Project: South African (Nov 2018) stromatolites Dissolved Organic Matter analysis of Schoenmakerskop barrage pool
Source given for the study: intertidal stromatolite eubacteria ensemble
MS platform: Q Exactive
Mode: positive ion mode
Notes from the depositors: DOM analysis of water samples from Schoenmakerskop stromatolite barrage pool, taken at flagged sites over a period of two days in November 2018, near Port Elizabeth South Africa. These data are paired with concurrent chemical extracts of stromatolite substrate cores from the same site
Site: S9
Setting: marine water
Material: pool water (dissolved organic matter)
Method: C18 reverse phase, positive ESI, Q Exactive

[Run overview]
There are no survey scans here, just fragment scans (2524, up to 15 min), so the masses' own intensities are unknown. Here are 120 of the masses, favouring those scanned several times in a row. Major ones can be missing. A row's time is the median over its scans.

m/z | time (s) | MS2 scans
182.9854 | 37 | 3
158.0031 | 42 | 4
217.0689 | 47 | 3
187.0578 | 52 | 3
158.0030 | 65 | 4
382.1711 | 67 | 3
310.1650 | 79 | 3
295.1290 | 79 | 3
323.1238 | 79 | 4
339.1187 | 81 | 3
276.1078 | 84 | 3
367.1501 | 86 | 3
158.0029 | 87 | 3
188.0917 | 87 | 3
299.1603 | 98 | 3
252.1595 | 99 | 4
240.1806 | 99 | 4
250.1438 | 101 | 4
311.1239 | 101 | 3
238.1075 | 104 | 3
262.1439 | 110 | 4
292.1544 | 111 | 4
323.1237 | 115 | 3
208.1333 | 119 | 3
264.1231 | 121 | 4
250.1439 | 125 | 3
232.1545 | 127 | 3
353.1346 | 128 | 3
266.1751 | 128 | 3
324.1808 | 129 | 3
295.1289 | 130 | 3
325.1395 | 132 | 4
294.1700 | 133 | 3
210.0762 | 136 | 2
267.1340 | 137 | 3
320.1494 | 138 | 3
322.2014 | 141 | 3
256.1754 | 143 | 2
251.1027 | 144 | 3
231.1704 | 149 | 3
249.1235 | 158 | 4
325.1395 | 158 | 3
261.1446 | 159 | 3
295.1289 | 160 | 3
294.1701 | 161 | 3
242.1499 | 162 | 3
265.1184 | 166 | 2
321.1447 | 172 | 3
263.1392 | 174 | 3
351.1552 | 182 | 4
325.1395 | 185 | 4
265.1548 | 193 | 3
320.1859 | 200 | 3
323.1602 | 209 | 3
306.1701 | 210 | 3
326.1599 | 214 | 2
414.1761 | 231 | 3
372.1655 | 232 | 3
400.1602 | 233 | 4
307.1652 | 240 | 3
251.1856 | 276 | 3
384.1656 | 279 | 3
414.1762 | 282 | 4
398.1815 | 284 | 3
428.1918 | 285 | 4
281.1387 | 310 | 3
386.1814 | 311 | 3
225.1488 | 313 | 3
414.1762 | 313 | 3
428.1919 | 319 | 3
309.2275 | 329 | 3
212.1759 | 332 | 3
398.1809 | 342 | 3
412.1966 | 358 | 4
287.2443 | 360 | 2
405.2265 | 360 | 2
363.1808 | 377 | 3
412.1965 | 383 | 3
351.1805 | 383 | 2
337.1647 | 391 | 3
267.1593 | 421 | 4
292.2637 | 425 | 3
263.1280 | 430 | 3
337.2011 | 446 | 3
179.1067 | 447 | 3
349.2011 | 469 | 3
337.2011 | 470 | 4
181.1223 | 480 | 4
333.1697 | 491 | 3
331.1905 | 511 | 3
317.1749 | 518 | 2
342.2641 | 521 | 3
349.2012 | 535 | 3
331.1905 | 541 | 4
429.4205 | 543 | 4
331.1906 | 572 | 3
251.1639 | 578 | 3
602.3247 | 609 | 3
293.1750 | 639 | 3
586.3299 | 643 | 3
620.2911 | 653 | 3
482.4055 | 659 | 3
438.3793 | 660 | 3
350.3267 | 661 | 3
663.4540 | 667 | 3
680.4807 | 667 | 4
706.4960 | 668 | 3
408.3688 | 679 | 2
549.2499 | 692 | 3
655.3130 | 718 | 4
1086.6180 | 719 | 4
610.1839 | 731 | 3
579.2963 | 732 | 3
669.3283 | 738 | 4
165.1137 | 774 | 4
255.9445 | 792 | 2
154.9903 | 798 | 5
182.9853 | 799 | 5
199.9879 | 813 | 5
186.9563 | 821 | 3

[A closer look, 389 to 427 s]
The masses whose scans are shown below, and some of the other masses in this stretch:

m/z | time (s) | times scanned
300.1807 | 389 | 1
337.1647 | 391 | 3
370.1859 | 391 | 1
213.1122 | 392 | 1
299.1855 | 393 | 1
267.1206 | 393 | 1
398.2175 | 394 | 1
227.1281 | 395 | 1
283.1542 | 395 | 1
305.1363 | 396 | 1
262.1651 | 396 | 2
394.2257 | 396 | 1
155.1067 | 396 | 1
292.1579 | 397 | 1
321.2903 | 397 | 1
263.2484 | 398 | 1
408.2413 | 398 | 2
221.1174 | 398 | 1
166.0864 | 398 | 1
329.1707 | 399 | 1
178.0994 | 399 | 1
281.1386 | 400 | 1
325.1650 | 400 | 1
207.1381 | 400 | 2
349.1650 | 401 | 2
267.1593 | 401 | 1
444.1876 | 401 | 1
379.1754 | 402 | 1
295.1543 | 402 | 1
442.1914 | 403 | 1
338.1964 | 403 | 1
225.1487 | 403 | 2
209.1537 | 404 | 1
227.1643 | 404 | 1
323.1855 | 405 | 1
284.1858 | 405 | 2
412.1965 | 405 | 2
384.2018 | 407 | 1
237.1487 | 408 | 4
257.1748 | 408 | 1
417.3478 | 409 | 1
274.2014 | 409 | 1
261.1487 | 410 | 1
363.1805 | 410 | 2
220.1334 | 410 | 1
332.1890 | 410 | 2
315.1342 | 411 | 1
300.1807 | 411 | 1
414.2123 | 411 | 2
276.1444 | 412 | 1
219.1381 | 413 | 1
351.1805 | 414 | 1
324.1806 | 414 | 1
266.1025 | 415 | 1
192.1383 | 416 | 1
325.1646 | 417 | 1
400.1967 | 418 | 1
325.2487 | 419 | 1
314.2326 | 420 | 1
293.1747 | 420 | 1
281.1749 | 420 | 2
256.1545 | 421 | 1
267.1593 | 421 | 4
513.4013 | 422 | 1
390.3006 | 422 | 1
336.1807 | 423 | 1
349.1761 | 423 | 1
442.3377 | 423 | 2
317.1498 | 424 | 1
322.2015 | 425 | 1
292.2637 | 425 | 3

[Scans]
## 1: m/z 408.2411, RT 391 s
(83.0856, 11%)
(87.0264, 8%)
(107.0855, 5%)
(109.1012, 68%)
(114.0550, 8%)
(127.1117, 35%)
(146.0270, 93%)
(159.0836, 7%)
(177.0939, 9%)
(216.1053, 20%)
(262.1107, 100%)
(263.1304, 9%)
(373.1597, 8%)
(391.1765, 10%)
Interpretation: Ion C19H38NO6S+, likely [M+H]+ of C19H37NO6S; structure open. Estimated probability 0.82.
Fragment ions: 263.1304 = C12H23O4S+ | 262.1107 = C11H20NO4S+ | 216.1053 = C10H18NO2S+ | 177.0939 = C8H17O2S+ | 159.0836 = C8H15OS+ | 146.0270 = C5H8NO2S+ | 127.1117 = C8H15O+ | 114.0550 = C5H8NO2+ | 109.1012 = C8H13+ | 107.0855 = C8H11+ | 87.0264 = C4H7S+ | 83.0856 = C6H11+

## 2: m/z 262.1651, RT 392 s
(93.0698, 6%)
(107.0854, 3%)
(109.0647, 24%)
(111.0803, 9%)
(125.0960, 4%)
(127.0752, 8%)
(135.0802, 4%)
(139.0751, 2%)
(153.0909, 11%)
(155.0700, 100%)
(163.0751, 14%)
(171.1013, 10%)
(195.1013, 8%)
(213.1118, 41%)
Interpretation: Ion C12H24NO5+, likely [M+NH4]+ of C12H20O5; structure open. Much of the strong signal is not assigned to this ion.

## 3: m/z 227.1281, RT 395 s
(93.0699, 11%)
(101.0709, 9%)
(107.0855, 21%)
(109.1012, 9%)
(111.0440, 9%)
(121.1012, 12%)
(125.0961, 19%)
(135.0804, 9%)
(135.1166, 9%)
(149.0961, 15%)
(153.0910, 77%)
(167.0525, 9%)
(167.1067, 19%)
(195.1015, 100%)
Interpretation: Elutes with scan 2, and together they fit one molecule, C12H20O5, as [M+NH4]+ there and [M+H-H2O]+ here. So this ion is probably C12H19O4+.
Fragment ions: 195.1015 = C11H15O3+ | 167.1067 = C10H15O2+ | 153.0910 = C9H13O2+ | 149.0961 = C10H13O+ | 135.0804 = C9H11O+ | 125.0961 = C8H13O+ | 121.1012 = C9H13+ | 111.0440 = C6H7O2+ | 109.1012 = C8H13+ | 107.0855 = C8H11+ | 93.0699 = C7H9+

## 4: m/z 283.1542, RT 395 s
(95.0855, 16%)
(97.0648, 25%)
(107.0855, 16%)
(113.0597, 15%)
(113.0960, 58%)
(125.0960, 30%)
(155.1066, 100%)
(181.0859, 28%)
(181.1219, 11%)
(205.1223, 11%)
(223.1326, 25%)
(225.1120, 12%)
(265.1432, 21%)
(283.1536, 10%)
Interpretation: The ion is C15H23O5+. Estimated probability 1.00.
Fragment ions: 283.1536 = precursor | 265.1432 = C15H21O4+ | 225.1120 = C12H17O4+ | 223.1326 = C13H19O3+ | 205.1223 = C13H17O2+ | 181.1219 = C11H17O2+ | 181.0859 = C10H13O3+ | 155.1066 = C9H15O2+ | 125.0960 = C8H13O+ | 113.0960 = C7H13O+ | 113.0597 = C6H9O2+ | 107.0855 = C8H11+ | 97.0648 = C6H9O+ | 95.0855 = C7H11+

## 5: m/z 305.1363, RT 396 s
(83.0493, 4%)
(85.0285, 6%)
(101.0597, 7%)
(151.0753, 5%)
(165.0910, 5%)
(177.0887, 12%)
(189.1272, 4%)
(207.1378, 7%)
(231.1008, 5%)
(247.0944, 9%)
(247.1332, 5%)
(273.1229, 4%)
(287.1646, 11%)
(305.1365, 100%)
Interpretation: Ion C15H22NaO5+, likely [M+Na]+ of C15H22O5; structure open. Estimated probability 0.99.
Fragment ions: 305.1365 = precursor | 247.1332 = C15H19O3+ | 247.0944 = C12H16NaO4+ | 231.1008 = C14H15O3+ | 207.1378 = C13H19O2+ | 189.1272 = C13H17O+ | 177.0887 = C9H14NaO2+ | 165.0910 = C10H13O2+ | 151.0753 = C9H11O2+ | 101.0597 = C5H9O2+ | 85.0285 = C4H5O2+ | 83.0493 = C5H7O+

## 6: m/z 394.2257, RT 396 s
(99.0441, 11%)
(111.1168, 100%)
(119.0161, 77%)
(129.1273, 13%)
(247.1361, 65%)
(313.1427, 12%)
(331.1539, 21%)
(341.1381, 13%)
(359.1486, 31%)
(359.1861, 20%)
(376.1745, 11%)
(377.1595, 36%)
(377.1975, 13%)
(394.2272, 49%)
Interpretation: Candidate ion formulas, none certain: C18H36NO6S+ 0.67. Top candidate: [M+H]+ of C18H35NO6S. Under C18H36NO6S+: fragment formulas: 247.1361 C12H23O3S+, 129.1273 C8H17O+, 119.0161 C4H7O2S+, 111.1168 C8H15+, 99.0441 C5H7O2+.

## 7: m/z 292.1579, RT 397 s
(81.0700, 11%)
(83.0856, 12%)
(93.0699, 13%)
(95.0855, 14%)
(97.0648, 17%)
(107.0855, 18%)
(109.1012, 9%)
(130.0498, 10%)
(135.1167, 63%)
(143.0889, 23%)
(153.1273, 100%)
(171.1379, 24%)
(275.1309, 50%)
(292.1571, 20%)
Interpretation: Ion C13H26NO4S+, likely [M+H]+ of C13H25NO4S; structure open. Estimated probability 0.96. Class: Carboxylic acids and derivatives.
Ranked candidates for C13H25NO4S [M+H]+: CCCCCCCC(CC(=O)O)SCC(N)C(=O)O (in silico) 0.17 | something else 0.83
Fragment ions: 292.1571 = precursor | 275.1309 = C13H23O4S+ | 171.1379 = C10H19O2+ | 153.1273 = C10H17O+ | 143.0889 = C8H15S+ | 135.1167 = C10H15+ | 130.0498 = C5H8NO3+ | 109.1012 = C8H13+ | 107.0855 = C8H11+ | 97.0648 = C6H9O+ | 95.0855 = C7H11+ | 93.0699 = C7H9+ | 83.0856 = C6H11+ | 81.0700 = C6H9+

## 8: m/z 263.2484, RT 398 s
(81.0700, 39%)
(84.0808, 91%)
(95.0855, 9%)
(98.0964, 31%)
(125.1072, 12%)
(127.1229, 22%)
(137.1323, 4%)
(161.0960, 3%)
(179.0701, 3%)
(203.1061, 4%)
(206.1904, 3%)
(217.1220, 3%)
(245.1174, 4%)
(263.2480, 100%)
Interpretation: The ion is C17H31N2+. Estimated probability 0.99.
Fragment ions: 263.2480 = precursor | 137.1323 = C10H17+ | 127.1229 = C7H15N2+ | 125.1072 = C7H13N2+ | 98.0964 = C6H12N+ | 95.0855 = C7H11+ | 84.0808 = C5H10N+ | 81.0700 = C6H9+

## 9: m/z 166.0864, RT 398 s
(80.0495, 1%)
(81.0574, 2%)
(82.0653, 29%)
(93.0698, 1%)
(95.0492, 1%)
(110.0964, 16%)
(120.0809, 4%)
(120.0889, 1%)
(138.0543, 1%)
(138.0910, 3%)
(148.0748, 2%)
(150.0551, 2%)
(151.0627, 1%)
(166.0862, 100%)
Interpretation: The ion is C9H12NO2+. Estimated probability 1.00.
Fragment ions: 166.0862 = precursor | 150.0551 = C8H8NO2+ | 148.0748 = C9H10NO+ | 138.0910 = C8H12NO+ | 120.0809 = C8H10N+ | 110.0964 = C7H12N+ | 93.0698 = C7H9+ | 82.0653 = C5H8N+

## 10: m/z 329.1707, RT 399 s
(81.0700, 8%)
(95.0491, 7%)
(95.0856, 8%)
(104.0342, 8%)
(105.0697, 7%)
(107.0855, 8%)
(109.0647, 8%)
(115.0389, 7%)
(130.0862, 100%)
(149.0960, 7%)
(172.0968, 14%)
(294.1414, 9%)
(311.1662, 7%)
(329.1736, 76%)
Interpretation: Candidate ion formulas, none certain: C15H25N2O6+ 0.58. Top candidate: [M+H]+ of C15H24N2O6. Under C15H25N2O6+: assigned product ions: 172.0968 C8H14NO3+, 149.0960 C10H13O+, 130.0862 C6H12NO2+, 115.0389 C5H7O3+, 109.0647 C7H9O+, 107.0855 C8H11+, 105.0697 C8H9+, 104.0342 C3H6NO3+, 95.0856 C7H11+, 95.0491 C6H7O+, 81.0700 C6H9+.

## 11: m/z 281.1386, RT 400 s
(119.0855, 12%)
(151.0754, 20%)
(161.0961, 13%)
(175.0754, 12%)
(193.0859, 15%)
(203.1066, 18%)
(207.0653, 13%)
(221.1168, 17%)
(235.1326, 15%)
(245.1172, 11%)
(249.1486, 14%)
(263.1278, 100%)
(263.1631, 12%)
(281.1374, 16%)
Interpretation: The ion is C15H21O5+. Estimated probability 1.00.
Fragment ions: 281.1374 = precursor | 263.1278 = C15H19O4+ | 245.1172 = C15H17O3+ | 235.1326 = C14H19O3+ | 221.1168 = C13H17O3+ | 207.0653 = C11H11O4+ | 203.1066 = C13H15O2+ | 193.0859 = C11H13O3+ | 175.0754 = C11H11O2+ | 161.0961 = C11H13O+ | 151.0754 = C9H11O2+ | 119.0855 = C9H11+

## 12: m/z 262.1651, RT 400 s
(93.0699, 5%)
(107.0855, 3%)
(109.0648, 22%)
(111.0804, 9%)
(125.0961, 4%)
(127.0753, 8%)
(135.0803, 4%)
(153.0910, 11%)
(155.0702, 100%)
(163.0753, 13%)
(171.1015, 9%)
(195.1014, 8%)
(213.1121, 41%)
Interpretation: Ion C12H24NO5+, likely [M+NH4]+ of C12H20O5; structure open. Much of the strong signal is not assigned to this ion.

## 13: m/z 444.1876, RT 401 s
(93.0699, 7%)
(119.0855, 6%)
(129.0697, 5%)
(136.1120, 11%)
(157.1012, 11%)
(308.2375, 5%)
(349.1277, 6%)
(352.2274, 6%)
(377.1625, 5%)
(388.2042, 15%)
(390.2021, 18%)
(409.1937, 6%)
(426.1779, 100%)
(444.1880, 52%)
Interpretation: Precursor loses H2O to 426.1779. Low-mass fragments fit 157.1012 C12H13+, 136.1120 C9H14N+, 129.0697 C10H9+, 119.0855 C9H11+, 93.0699 C7H9+.

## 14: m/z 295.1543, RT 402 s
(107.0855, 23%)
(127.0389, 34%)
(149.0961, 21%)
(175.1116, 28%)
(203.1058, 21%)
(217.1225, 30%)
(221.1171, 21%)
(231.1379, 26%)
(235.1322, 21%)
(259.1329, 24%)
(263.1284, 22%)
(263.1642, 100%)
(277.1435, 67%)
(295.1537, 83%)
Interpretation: The ion is C16H23O5+. Estimated probability 1.00.
Fragment ions: 295.1537 = precursor | 277.1435 = C16H21O4+ | 263.1284 = C15H19O4+ | 259.1329 = C16H19O3+ | 235.1322 = C14H19O3+ | 231.1379 = C15H19O2+ | 221.1171 = C13H17O3+ | 217.1225 = C14H17O2+ | 203.1058 = C13H15O2+ | 175.1116 = C12H15O+ | 149.0961 = C10H13O+ | 127.0389 = C6H7O3+ | 107.0855 = C8H11+

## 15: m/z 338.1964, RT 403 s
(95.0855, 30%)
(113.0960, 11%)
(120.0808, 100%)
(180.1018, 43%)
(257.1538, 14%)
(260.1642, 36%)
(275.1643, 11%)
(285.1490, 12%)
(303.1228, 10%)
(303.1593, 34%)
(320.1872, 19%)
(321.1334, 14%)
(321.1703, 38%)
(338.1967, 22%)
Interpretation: The ion is C18H28NO5+. Estimated probability 0.97.
Fragment ions: 338.1967 = precursor | 321.1703 = C18H25O5+ | 303.1593 = C18H23O4+ | 285.1490 = C18H21O3+ | 275.1643 = C17H23O3+ | 260.1642 = C16H22NO2+ | 257.1538 = C17H21O2+ | 180.1018 = C10H14NO2+ | 120.0808 = C8H10N+ | 113.0960 = C7H13O+ | 95.0855 = C7H11+

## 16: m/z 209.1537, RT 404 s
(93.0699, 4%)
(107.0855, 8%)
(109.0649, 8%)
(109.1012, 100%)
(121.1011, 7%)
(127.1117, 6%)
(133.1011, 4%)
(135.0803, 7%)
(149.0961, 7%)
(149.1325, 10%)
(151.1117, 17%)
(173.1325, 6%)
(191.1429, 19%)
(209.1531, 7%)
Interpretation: The ion is C13H21O2+. Estimated probability 1.00.
Fragment ions: 209.1531 = precursor | 191.1429 = C13H19O+ | 173.1325 = C13H17+ | 151.1117 = C10H15O+ | 149.1325 = C11H17+ | 149.0961 = C10H13O+ | 135.0803 = C9H11O+ | 127.1117 = C8H15O+ | 121.1011 = C9H13+ | 109.1012 = C8H13+ | 109.0649 = C7H9O+ | 107.0855 = C8H11+

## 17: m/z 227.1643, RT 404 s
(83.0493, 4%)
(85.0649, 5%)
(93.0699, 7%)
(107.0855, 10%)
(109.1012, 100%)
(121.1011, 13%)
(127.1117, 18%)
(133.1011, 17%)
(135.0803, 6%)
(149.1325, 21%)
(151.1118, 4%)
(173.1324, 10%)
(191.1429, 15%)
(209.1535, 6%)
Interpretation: Ion C13H23O3+, likely [M+H]+ of C13H22O3; structure open. Estimated probability 0.92.
Fragment ions: 209.1535 = C13H21O2+ | 191.1429 = C13H19O+ | 173.1324 = C13H17+ | 151.1118 = C10H15O+ | 149.1325 = C11H17+ | 133.1011 = C10H13+ | 127.1117 = C8H15O+ | 121.1011 = C9H13+ | 109.1012 = C8H13+ | 107.0855 = C8H11+ | 93.0699 = C7H9+ | 85.0649 = C5H9O+ | 83.0493 = C5H7O+

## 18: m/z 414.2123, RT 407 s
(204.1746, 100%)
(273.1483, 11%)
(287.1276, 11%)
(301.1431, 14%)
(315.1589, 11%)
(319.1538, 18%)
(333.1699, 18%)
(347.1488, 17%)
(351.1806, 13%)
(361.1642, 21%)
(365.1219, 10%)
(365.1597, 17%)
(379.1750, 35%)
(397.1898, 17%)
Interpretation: The ion is C20H32NO8+. Estimated probability 1.00.
Fragment ions: 379.1750 = C20H27O7+ | 365.1597 = C19H25O7+ | 361.1642 = C20H25O6+ | 351.1806 = C19H27O6+ | 347.1488 = C19H23O6+ | 333.1699 = C19H25O5+ | 319.1538 = C18H23O5+ | 315.1589 = C19H23O4+ | 301.1431 = C18H21O4+ | 287.1276 = C17H19O4+ | 273.1483 = C17H21O3+ | 204.1746 = C14H22N+

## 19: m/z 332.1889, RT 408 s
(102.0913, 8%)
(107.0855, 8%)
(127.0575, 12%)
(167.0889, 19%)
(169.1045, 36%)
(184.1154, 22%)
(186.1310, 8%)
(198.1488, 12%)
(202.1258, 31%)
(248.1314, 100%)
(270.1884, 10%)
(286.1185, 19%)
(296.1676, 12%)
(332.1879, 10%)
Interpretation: Ion C16H30NO4S+, likely [M+H]+ of C16H29NO4S; structure open. Estimated probability 0.88.
Fragment ions: 332.1879 = precursor | 296.1676 = C16H26NO2S+ | 270.1884 = C15H28NOS+ | 248.1314 = C11H22NO3S+ | 202.1258 = C10H20NOS+ | 198.1488 = C11H20NO2+ | 186.1310 = C10H20NS+ | 184.1154 = C10H18NS+ | 169.1045 = C10H17S+ | 167.0889 = C10H15S+ | 127.0575 = C7H11S+ | 107.0855 = C8H11+ | 102.0913 = C5H12NO+

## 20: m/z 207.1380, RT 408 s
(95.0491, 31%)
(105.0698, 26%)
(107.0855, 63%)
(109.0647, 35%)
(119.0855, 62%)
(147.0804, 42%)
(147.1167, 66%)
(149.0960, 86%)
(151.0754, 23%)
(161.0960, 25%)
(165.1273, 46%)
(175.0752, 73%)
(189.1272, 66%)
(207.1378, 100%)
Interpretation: Ion C13H19O2+, likely [M+H]+ of C13H18O2; structure open. Estimated probability 0.78.
Ranked candidates for C13H18O2 [M+H]+: 4-Oxo-b-ionone, CC(=O)C=CC1=C(C)C(=O)CCC1(C)C 0.07 | CC1=CCC2(O1)C(C)=CC(=O)CC2(C)C 0.06 | 3,5,5-trimethyl-4-[(E)-3-oxobut-1-enyl]cyclohex-3-en-1-one, CC(=O)C=CC1=C(C)CC(=O)CC1(C)C 0.05 | something else 0.82
Fragment ions: 207.1378 = precursor | 189.1272 = C13H17O+ | 165.1273 = C11H17O+ | 161.0960 = C11H13O+ | 151.0754 = C9H11O2+ | 149.0960 = C10H13O+ | 147.1167 = C11H15+ | 147.0804 = C10H11O+ | 119.0855 = C9H11+ | 109.0647 = C7H9O+ | 107.0855 = C8H11+ | 105.0698 = C8H9+ | 95.0491 = C6H7O+

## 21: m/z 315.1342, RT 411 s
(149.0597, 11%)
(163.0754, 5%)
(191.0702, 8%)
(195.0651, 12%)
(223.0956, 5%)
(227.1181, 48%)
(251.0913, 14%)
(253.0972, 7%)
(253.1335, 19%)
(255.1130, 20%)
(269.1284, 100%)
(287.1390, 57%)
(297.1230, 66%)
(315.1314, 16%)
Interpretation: Ion C17H19N2O4+, likely [M+H]+ of C17H18N2O4; structure open. Estimated probability 0.75.
Ranked candidates for C17H18N2O4 [M+H]+: C=CC1=C(C)C(=O)NC1=Cc1[nH]c(C=O)c(CCC(=O)O)c1C 0.26 | C=CC1=C(C)C(=Cc2[nH]c(C=O)c(CCC(=O)O)c2C)NC1=O 0.06 | something else 0.68
Fragment ions: 315.1314 = precursor | 297.1230 = C17H17N2O3+ | 287.1390 = C16H19N2O3+ | 269.1284 = C16H17N2O2+ | 255.1130 = C15H15N2O2+ | 253.1335 = C16H17N2O+ | 253.0972 = C15H13N2O2+ | 227.1181 = C14H15N2O+ | 223.0956 = C12H15O4+ | 195.0651 = C10H11O4+ | 191.0702 = C11H11O3+ | 163.0754 = C10H11O2+ | 149.0597 = C9H9O2+

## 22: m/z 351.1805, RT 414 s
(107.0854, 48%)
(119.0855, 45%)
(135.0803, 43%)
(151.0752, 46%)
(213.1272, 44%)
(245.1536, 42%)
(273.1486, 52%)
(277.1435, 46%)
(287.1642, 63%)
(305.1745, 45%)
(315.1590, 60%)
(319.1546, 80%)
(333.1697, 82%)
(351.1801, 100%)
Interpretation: The ion is C19H27O6+. Estimated probability 1.00.
Fragment ions: 351.1801 = precursor | 333.1697 = C19H25O5+ | 319.1546 = C18H23O5+ | 315.1590 = C19H23O4+ | 305.1745 = C18H25O4+ | 287.1642 = C18H23O3+ | 277.1435 = C16H21O4+ | 273.1486 = C17H21O3+ | 245.1536 = C16H21O2+ | 213.1272 = C15H17O+ | 151.0752 = C9H11O2+ | 135.0803 = C9H11O+ | 119.0855 = C9H11+ | 107.0854 = C8H11+

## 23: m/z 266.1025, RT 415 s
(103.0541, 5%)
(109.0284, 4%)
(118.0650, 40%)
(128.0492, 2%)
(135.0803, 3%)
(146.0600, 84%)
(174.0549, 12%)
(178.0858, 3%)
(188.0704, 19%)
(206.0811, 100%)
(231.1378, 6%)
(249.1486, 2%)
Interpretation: Ion C13H16NO5+, likely [M+H]+ of C13H15NO5; structure open. Estimated probability 0.97. Class: Carboxylic acids and derivatives.
Ranked candidates for C13H15NO5 [M+H]+: COC(=O)C(=O)NC(Cc1ccccc1)C(=O)OC 0.33 | something else 0.67
Fragment ions: 206.0811 = C11H12NO3+ | 188.0704 = C11H10NO2+ | 174.0549 = C10H8NO2+ | 146.0600 = C9H8NO+ | 118.0650 = C8H8N+ | 109.0284 = C6H5O2+ | 103.0541 = C8H7+

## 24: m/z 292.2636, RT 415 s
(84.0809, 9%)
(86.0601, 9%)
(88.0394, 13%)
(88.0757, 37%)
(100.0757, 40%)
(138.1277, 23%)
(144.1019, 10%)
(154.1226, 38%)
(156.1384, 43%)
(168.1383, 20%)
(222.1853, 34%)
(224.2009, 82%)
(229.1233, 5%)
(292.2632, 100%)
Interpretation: The ion is C19H34NO+. Estimated probability 0.97.
Fragment ions: 292.2632 = precursor | 224.2009 = C14H26NO+ | 222.1853 = C14H24NO+ | 168.1383 = C10H18NO+ | 156.1384 = C9H18NO+ | 154.1226 = C9H16NO+ | 138.1277 = C9H16N+ | 100.0757 = C5H10NO+ | 88.0757 = C4H10NO+ | 86.0601 = C4H8NO+ | 84.0809 = C5H10N+

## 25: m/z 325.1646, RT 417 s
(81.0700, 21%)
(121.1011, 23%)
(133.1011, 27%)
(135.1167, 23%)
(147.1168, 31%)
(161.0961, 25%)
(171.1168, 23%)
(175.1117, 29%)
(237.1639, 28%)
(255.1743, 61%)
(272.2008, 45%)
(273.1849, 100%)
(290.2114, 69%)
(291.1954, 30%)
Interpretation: Low-mass fragments fit 171.1168 C13H15+, 147.1168 C11H15+, 135.1167 C10H15+, 133.1011 C10H13+, 121.1011 C9H13+, 81.0700 C6H9+.

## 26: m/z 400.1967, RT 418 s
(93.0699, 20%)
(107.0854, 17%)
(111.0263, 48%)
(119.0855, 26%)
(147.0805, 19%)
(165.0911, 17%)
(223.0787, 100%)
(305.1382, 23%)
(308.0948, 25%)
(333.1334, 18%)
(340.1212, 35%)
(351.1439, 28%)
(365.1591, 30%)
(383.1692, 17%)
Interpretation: Tentative composition C19H30NO8+. Estimated probability 0.59.
Fragment ions: 383.1692 = C19H27O8+ | 365.1591 = C19H25O7+ | 351.1439 = C18H23O7+ | 333.1334 = C18H21O6+ | 305.1382 = C17H21O5+ | 165.0911 = C10H13O2+ | 147.0805 = C10H11O+ | 119.0855 = C9H11+ | 107.0854 = C8H11+ | 93.0699 = C7H9+

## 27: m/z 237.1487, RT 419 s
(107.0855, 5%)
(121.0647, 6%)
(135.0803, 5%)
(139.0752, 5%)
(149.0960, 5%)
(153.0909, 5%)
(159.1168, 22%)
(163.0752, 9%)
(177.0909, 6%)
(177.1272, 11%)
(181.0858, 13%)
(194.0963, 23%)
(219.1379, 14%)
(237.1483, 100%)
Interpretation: Ion C14H21O3+, likely [M+H]+ of C14H20O3; structure open. Estimated probability 0.88.
Fragment ions: 237.1483 = precursor | 219.1379 = C14H19O2+ | 181.0858 = C10H13O3+ | 177.1272 = C12H17O+ | 177.0909 = C11H13O2+ | 163.0752 = C10H11O2+ | 159.1168 = C12H15+ | 153.0909 = C9H13O2+ | 149.0960 = C10H13O+ | 139.0752 = C8H11O2+ | 135.0803 = C9H11O+ | 121.0647 = C8H9O+ | 107.0855 = C8H11+

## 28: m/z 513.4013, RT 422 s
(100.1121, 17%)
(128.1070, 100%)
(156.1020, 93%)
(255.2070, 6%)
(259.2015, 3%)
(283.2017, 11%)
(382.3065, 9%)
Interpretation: Ion C27H53N4O5+, likely [M+H]+ of C27H52N4O5; structure open. Estimated probability 0.99.
Fragment ions: 382.3065 = C21H40N3O3+ | 283.2017 = C15H27N2O3+ | 255.2070 = C14H27N2O2+ | 156.1020 = C8H14NO2+ | 128.1070 = C7H14NO+ | 100.1121 = C6H14N+

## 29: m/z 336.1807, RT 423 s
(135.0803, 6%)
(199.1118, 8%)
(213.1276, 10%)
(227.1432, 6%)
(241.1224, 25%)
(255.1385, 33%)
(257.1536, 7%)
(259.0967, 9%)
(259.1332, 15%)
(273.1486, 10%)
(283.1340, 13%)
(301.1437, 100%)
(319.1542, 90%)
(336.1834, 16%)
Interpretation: Ion C18H26NO5+, likely [M+NH4]+ of C18H22O5; structure open. Estimated probability 0.98.
Fragment ions: 336.1834 = precursor | 319.1542 = C18H23O5+ | 301.1437 = C18H21O4+ | 273.1486 = C17H21O3+ | 259.1332 = C16H19O3+ | 259.0967 = C15H15O4+ | 257.1536 = C17H21O2+ | 255.1385 = C17H19O2+ | 241.1224 = C16H17O2+ | 227.1432 = C16H19O+ | 213.1276 = C15H17O+ | 199.1118 = C14H15O+ | 135.0803 = C9H11O+

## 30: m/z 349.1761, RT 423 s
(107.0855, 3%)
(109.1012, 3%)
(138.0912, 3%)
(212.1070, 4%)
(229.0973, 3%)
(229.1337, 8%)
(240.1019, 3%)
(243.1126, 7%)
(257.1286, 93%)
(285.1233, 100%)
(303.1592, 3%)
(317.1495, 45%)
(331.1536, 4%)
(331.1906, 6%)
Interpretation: Ion C18H25N2O5+, likely [M+H]+ of C18H24N2O5; structure open. Estimated probability 0.90.
Fragment ions: 317.1495 = C17H21N2O4+ | 285.1233 = C16H17N2O3+ | 257.1286 = C15H17N2O2+ | 243.1126 = C14H15N2O2+ | 229.1337 = C14H17N2O+

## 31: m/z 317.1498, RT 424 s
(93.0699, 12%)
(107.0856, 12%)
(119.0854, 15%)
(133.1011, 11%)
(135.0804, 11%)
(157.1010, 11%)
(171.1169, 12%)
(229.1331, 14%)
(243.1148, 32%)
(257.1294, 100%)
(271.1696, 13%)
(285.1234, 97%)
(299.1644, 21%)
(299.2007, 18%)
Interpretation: Ion C17H21N2O4+, likely [M+H]+ of C17H20N2O4; structure open. Estimated probability 0.80.
Fragment ions: 285.1234 = C16H17N2O3+ | 257.1294 = C15H17N2O2+ | 229.1331 = C14H17N2O+ | 171.1169 = C13H15+ | 157.1010 = C12H13+ | 135.0804 = C9H11O+ | 133.1011 = C10H13+ | 119.0854 = C9H11+ | 107.0856 = C8H11+ | 93.0699 = C7H9+

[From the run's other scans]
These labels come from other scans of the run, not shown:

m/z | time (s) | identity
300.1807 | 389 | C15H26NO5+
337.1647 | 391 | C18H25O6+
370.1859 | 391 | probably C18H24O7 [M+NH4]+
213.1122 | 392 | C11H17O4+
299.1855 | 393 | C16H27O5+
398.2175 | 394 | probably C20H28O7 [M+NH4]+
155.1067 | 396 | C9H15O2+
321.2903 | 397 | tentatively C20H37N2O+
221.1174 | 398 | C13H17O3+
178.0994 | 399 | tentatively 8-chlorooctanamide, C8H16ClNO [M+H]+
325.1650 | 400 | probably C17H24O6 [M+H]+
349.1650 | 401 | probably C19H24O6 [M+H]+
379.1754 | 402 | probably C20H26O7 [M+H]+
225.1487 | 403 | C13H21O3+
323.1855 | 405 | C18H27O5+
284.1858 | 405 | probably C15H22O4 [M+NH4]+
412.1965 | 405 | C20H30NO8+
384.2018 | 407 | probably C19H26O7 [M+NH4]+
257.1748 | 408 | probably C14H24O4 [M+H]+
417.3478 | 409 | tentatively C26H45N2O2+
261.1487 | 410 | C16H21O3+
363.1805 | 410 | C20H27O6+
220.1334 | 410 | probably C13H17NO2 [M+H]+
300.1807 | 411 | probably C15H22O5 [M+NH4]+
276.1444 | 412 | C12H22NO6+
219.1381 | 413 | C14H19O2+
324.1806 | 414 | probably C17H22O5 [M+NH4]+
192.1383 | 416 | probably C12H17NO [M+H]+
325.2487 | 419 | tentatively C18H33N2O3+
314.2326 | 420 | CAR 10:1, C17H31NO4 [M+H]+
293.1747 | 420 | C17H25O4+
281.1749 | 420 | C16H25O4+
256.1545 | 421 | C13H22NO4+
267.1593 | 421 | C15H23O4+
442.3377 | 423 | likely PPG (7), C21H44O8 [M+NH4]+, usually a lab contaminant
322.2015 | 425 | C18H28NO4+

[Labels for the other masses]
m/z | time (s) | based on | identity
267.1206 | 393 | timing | probably [M+Na]+ of the molecule that gives 262.1651 (C12H20O5)
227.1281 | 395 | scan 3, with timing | probably [M+H-H2O]+ of the molecule that gives 262.1651 (C12H20O5)
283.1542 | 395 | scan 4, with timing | probably [M+H]+ of the molecule that gives 305.1363 (C15H22O5)
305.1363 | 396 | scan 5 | probably C15H22O5 [M+Na]+
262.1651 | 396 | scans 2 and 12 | probably C12H20O5 [M+NH4]+ (the spectrum may be mixed)
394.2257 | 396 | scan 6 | not assigned
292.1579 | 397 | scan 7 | probably C13H25NO4S [M+H]+
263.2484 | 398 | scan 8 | C17H31N2+
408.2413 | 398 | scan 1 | probably C19H37NO6S [M+H]+
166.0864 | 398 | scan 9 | C9H12NO2+
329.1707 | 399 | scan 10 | not assigned
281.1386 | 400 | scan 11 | C15H21O5+
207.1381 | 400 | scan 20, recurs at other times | probably C13H18O2 [M+H]+ (perhaps background, or a peak's tail)
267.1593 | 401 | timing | probably [M+H]+ of the molecule that gives 284.1858 (C15H22O4)
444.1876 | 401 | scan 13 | not assigned
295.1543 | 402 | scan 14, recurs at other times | C16H23O5+ (perhaps background, or a peak's tail)
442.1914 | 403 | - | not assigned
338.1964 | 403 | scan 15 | C18H28NO5+
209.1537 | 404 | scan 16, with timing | probably [M+H-H2O]+ of the molecule that gives 227.1643 (C13H22O3)
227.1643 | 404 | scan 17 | probably C13H22O3 [M+H]+
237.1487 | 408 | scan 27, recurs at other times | probably C14H20O3 [M+H]+ (perhaps background, or a peak's tail)
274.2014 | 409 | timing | probably [M+NH4]+ of the molecule that gives 257.1748 (C14H24O4)
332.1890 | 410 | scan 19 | probably C16H29NO4S [M+H]+
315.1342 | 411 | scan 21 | probably C17H18N2O4 [M+H]+
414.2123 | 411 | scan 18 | C20H32NO8+
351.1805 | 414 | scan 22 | C19H27O6+
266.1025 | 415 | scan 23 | probably C13H15NO5 [M+H]+
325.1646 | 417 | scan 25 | not assigned
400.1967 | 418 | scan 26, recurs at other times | tentatively C19H30NO8+ (perhaps background, or a peak's tail)
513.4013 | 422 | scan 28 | probably C27H52N4O5 [M+H]+
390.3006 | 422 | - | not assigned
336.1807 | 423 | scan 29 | probably C18H22O5 [M+NH4]+
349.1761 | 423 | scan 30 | probably C18H24N2O5 [M+H]+
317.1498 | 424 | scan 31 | probably C17H20N2O4 [M+H]+
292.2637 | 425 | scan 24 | C19H34NO+

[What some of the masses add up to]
- At 396 s, 2 masses probably come from one molecule, C15H22O5: 305.1363 [M+Na]+ and 283.1542 [M+H]+.
- At 396 s, 3 masses probably come from one molecule, C12H20O5: 262.1651 [M+NH4]+, 267.1206 [M+Na]+ and 227.1281 [M+H-H2O]+.
- At 404 s, 2 masses probably come from one molecule, C13H22O3: 227.1643 [M+H]+ and 209.1537 [M+H-H2O]+.
- At 405 s, 2 masses probably come from one molecule, C15H22O4: 284.1858 [M+NH4]+ and 267.1593 [M+H]+.
- At 408 s, 2 masses probably come from one molecule, C14H24O4: 257.1748 [M+H]+ and 274.2014 [M+NH4]+.